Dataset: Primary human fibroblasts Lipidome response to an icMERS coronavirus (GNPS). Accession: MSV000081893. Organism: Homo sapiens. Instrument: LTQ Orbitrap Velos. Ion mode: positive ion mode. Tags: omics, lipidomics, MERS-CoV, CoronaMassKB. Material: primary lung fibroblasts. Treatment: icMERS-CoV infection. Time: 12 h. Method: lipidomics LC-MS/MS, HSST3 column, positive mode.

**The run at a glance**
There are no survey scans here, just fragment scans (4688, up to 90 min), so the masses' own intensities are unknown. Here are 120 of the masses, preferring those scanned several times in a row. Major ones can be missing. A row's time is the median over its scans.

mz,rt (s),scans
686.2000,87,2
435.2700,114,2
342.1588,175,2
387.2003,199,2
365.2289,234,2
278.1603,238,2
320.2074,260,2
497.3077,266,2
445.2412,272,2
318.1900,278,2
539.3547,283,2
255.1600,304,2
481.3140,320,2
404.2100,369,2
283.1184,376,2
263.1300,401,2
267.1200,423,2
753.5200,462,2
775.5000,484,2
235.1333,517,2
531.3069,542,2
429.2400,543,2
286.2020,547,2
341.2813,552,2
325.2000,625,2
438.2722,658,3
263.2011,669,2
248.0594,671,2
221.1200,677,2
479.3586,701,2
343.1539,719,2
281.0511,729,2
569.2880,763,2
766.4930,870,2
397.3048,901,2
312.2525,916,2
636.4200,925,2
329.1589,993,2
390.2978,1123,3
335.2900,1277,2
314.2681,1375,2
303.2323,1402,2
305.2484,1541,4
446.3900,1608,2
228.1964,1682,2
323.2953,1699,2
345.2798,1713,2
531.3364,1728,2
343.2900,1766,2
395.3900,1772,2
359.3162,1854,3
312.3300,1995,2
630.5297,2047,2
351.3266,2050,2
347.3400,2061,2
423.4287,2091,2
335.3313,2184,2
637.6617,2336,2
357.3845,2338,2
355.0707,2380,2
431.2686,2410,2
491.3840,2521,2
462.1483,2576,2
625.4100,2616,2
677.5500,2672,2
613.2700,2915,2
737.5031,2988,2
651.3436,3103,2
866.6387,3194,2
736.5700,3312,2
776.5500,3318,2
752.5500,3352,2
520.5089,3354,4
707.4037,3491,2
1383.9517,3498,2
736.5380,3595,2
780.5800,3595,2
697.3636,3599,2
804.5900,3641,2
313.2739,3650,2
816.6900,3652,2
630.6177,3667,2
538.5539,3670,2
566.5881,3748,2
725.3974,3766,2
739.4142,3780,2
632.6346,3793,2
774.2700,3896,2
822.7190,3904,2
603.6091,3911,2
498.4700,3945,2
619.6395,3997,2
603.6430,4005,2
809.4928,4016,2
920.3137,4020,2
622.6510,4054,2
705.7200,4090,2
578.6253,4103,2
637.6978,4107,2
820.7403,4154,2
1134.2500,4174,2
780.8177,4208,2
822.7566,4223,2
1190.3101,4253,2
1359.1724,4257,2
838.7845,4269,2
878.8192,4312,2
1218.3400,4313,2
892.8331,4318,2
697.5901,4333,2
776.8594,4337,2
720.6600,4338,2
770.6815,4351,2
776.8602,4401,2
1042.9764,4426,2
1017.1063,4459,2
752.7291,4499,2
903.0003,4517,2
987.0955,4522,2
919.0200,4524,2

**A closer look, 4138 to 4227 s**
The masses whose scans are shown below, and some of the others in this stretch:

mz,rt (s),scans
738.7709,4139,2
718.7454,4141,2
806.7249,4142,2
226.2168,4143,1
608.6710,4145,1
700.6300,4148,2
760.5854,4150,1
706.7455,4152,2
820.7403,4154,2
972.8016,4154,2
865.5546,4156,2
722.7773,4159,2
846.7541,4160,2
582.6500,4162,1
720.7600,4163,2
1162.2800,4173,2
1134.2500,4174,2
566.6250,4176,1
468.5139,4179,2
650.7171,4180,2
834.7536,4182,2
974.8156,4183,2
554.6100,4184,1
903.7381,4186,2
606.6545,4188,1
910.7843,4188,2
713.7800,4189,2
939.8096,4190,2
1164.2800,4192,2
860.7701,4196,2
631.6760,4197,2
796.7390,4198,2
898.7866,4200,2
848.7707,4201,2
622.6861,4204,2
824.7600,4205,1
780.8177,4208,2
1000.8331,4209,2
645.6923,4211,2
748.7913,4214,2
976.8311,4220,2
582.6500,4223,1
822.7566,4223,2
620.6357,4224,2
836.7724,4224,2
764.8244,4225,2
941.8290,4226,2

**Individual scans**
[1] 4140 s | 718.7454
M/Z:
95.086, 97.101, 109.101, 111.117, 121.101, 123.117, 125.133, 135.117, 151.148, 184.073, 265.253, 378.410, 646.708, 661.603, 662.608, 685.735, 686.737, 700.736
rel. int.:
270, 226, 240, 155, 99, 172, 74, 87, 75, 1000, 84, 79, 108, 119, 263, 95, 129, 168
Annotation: Precursor loses H2O to 700.736. Small ions: 135.117 C10H15+, 125.133 C9H17+, 123.117 C9H15+, 111.117 C8H15+, 109.101 C8H13+, 97.101 C7H13+.

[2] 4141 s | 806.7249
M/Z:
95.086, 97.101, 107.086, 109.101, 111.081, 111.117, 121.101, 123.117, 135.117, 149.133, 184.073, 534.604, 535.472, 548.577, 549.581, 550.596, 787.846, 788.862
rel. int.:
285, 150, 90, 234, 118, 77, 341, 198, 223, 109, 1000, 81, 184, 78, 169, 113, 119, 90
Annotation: Small ions: 111.117 C8H15+, 109.101 C8H13+, 107.086 C8H11+, 97.101 C7H13+, 95.086 C7H11+.

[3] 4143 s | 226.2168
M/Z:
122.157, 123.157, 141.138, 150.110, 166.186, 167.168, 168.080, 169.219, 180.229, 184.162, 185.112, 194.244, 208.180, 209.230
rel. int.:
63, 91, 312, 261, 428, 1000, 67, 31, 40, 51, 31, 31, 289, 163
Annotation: Tentative composition C14H28NO+. A better scan would help confirm this. Much of the strong signal is not assigned to this ion.

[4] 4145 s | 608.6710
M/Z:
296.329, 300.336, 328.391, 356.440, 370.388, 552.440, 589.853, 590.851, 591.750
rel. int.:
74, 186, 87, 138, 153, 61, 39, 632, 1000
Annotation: Tentative composition C41H86NO+. A better scan would help confirm this.

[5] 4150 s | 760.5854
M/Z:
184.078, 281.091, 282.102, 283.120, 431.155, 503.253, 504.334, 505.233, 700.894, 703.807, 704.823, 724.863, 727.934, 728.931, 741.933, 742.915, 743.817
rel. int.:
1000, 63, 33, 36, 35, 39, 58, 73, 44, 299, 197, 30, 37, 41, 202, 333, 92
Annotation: The ion is C42H83NO8P+. Much of the strong signal is not assigned to this ion.

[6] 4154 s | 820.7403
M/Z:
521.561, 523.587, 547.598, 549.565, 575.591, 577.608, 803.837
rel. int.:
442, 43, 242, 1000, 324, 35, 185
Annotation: The ion is C51H98NO6+. A better scan would help confirm this.

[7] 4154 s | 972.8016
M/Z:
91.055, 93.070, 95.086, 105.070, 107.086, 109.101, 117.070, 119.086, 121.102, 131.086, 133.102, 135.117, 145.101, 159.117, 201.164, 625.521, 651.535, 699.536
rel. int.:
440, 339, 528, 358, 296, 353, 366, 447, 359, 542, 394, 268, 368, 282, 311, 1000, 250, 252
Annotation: Lipid: TG 60:10 (C63H102O6, [M+NH4]+).
Annotated peaks:
  m/z 91.055 C7H7+
  m/z 93.070 C7H9+
  m/z 95.086 C7H11+
  m/z 105.070 C8H9+
  m/z 107.086 C8H11+
  m/z 109.101 C8H13+
  m/z 117.070 C9H9+
  m/z 119.086 C9H11+
  m/z 121.102 C9H13+
  m/z 131.086 C10H11+
  m/z 133.102 C10H13+
  m/z 135.117 C10H15+
  m/z 145.101 C11H13+
  m/z 159.117 C12H15+
  m/z 201.164 C15H21+
  m/z 625.521 C41H69O4+
  m/z 651.535 C43H71O4+
  m/z 699.536 C47H71O4+

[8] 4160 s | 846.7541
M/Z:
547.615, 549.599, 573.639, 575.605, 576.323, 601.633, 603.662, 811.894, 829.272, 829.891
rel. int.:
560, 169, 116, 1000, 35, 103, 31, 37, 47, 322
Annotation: The ion is C53H100NO6+. A better scan would help confirm this. (p = 0.98).
Annotated peaks:
  m/z 547.615 C39H79+
  m/z 549.599 C38H77O+
  m/z 573.639 C41H81+
  m/z 601.633 C42H81O+

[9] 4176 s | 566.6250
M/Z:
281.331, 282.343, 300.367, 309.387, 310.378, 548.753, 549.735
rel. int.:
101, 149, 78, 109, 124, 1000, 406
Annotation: The ion is C38H80NO+. A better scan would help confirm this.

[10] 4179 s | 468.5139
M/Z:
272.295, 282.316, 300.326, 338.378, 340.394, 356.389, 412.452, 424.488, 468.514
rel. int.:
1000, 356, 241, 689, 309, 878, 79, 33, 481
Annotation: Tentative composition C31H66NO+. (p = 0.89).
Annotated peaks:
  m/z 272.295 C17H38NO+
  m/z 282.316 C19H40N+
  m/z 300.326 C19H42NO+
  m/z 338.378 C23H48N+
  m/z 340.394 C23H50N+
  m/z 356.389 C23H50NO+
  m/z 412.452 C27H58NO+
  m/z 468.514 precursor

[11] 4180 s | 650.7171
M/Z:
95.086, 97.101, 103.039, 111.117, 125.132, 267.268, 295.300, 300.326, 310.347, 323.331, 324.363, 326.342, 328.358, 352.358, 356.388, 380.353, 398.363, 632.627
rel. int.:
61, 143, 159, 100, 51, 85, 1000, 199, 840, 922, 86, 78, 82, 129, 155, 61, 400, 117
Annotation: Tentative formulas, best first: C44H92NO+ 0.16. Small ions: 125.132 C9H17+, 111.117 C8H15+, 103.039 C4H7O3+, 97.101 C7H13+.

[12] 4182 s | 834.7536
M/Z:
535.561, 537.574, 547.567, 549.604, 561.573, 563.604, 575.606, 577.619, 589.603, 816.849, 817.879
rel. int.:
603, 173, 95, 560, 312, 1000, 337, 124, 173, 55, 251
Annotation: The ion is C52H100NO6+. A better scan would help confirm this.

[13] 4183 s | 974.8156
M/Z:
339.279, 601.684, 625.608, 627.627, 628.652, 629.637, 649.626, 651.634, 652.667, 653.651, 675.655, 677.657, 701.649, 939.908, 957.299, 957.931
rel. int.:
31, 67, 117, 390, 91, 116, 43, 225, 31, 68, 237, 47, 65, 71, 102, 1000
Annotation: Tentative composition C63H108NO6+. Much of the strong signal is not assigned to this ion.

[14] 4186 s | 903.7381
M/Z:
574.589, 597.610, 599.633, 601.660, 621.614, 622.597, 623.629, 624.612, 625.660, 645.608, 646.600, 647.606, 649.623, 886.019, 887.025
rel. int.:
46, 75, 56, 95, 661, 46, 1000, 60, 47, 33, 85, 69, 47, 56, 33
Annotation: The ion is C57H100NaO6+. A better scan would help confirm this.

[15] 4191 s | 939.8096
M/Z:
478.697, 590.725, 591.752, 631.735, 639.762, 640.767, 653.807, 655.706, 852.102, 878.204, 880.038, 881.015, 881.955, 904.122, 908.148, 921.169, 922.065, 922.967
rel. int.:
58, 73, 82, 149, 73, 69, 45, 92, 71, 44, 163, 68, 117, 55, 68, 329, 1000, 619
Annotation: Tentative composition C59H107N2O6+. This ion alone may not settle the call.

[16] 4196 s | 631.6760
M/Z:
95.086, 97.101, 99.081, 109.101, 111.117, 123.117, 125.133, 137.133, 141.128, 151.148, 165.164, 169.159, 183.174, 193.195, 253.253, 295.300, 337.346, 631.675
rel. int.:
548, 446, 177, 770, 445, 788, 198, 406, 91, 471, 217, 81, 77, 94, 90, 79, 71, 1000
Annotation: Tentative composition C44H87O+. (p = 0.59).
Annotated peaks:
  m/z 95.086 C7H11+
  m/z 97.101 C7H13+
  m/z 99.081 C6H11O+
  m/z 109.101 C8H13+
  m/z 111.117 C8H15+
  m/z 123.117 C9H15+
  m/z 125.133 C9H17+
  m/z 137.133 C10H17+
  m/z 141.128 C9H17O+
  m/z 151.148 C11H19+
  m/z 165.164 C12H21+
  m/z 169.159 C11H21O+
  m/z 183.174 C12H23O+
  m/z 193.195 C14H25+
  m/z 253.253 C17H33O+
  m/z 295.300 C20H39O+
  m/z 337.346 C23H45O+
  m/z 631.675 precursor

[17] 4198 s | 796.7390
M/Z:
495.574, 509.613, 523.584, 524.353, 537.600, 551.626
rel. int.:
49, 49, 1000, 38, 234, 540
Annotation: Tentative composition C49H98NO6+.
Annotated peaks:
  m/z 523.584 C36H75O+
  m/z 537.600 C37H77O+

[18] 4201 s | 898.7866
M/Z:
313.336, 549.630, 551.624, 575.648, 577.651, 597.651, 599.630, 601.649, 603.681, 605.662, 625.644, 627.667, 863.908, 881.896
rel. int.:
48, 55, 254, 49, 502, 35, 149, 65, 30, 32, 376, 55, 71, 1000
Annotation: Tentative composition C57H104NO6+. A better scan would help confirm this.

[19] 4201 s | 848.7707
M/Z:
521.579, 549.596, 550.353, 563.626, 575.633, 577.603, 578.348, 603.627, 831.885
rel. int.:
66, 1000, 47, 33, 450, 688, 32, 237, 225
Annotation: The ion is C53H102NO6+. A better scan would help confirm this. (p = 0.98).
Annotated peaks:
  m/z 549.596 C38H77O+

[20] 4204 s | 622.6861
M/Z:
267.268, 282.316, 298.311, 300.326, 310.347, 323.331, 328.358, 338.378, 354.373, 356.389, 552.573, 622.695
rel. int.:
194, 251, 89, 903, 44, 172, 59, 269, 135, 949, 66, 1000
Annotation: Tentative formulas, best first: C42H88NO+ 0.56. Under C42H88NO+: fragment formulas: 356.389 C23H50NO+, 354.373 C23H48NO+, 338.378 C23H48N+, 328.358 C21H46NO+, 323.331 C22H43O+, 310.347 C21H44N+, 300.326 C19H42NO+, 298.311 C19H40NO+, 282.316 C19H40N+, 267.268 C18H35O+.

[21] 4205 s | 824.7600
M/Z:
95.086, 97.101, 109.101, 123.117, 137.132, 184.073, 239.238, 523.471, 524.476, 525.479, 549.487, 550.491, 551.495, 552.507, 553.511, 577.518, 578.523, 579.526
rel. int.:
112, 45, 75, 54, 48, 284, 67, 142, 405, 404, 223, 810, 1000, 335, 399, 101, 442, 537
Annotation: Small ions: 123.117 C9H15+, 109.101 C8H13+, 95.086 C7H11+.

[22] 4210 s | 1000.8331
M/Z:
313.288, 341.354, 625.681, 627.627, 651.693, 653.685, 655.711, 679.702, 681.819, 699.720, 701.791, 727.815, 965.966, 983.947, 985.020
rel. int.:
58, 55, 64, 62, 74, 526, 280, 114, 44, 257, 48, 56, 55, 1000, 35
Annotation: Tentative composition C65H110NO6+. (p = 0.58).
Annotated peaks:
  m/z 313.288 C23H37+
  m/z 627.627 C40H83O4+
  m/z 653.685 C43H89O3+
  m/z 655.711 C47H91+
  m/z 679.702 C45H91O3+
  m/z 701.791 C50H101+

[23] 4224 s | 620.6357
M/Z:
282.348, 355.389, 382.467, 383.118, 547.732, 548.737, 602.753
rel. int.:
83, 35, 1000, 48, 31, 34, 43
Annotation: The ion is C41H82NO2+. A better scan would help confirm this. Much of the strong signal is not assigned to this ion.

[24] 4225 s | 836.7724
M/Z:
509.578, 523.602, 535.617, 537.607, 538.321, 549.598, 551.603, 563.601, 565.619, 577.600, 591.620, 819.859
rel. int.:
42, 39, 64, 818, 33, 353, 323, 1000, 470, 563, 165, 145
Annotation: The ion is C52H102NO6+. (p = 0.98). Likely class: Glycerolipids. A better scan would help confirm this.
Annotated peaks:
  m/z 535.617 C38H79+
  m/z 549.598 C38H77O+

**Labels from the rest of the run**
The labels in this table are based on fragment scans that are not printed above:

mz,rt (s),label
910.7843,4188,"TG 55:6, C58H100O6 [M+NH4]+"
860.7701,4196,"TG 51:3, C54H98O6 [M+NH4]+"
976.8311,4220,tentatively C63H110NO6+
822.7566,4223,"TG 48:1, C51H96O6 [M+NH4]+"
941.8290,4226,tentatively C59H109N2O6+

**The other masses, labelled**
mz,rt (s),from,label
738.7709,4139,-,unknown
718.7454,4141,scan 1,unknown
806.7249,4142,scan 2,unknown
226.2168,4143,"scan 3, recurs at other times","tentatively C14H28NO+ (the spectrum may be mixed) (perhaps background, or a peak's tail)"
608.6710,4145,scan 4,tentatively C41H86NO+
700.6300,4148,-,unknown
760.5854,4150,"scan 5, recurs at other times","probably C42H83NO8P+ (the spectrum may be mixed) (perhaps background, or a peak's tail)"
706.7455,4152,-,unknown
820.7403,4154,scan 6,probably C51H98NO6+
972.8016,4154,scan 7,"TG 60:10, C63H102O6 [M+NH4]+"
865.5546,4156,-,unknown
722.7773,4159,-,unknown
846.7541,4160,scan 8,probably C53H100NO6+
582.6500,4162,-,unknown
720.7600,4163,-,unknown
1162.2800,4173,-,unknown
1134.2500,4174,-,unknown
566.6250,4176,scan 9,probably C38H80NO+
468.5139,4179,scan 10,tentatively C31H66NO+
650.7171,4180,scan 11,unknown
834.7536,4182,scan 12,probably C52H100NO6+
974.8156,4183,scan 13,tentatively C63H108NO6+ (the spectrum may be mixed)
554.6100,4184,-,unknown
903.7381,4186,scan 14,probably C57H100NaO6+
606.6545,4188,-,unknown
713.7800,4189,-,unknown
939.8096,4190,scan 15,tentatively C59H107N2O6+
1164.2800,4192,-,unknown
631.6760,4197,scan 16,tentatively C44H87O+
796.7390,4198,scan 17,tentatively C49H98NO6+
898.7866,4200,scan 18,tentatively C57H104NO6+
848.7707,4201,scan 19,probably C53H102NO6+
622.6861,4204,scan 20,unknown
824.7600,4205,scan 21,unknown
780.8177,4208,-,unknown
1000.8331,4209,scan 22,tentatively C65H110NO6+
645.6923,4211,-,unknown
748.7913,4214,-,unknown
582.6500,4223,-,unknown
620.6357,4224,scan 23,probably C41H82NO2+ (the spectrum may be mixed)
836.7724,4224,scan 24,probably C52H102NO6+
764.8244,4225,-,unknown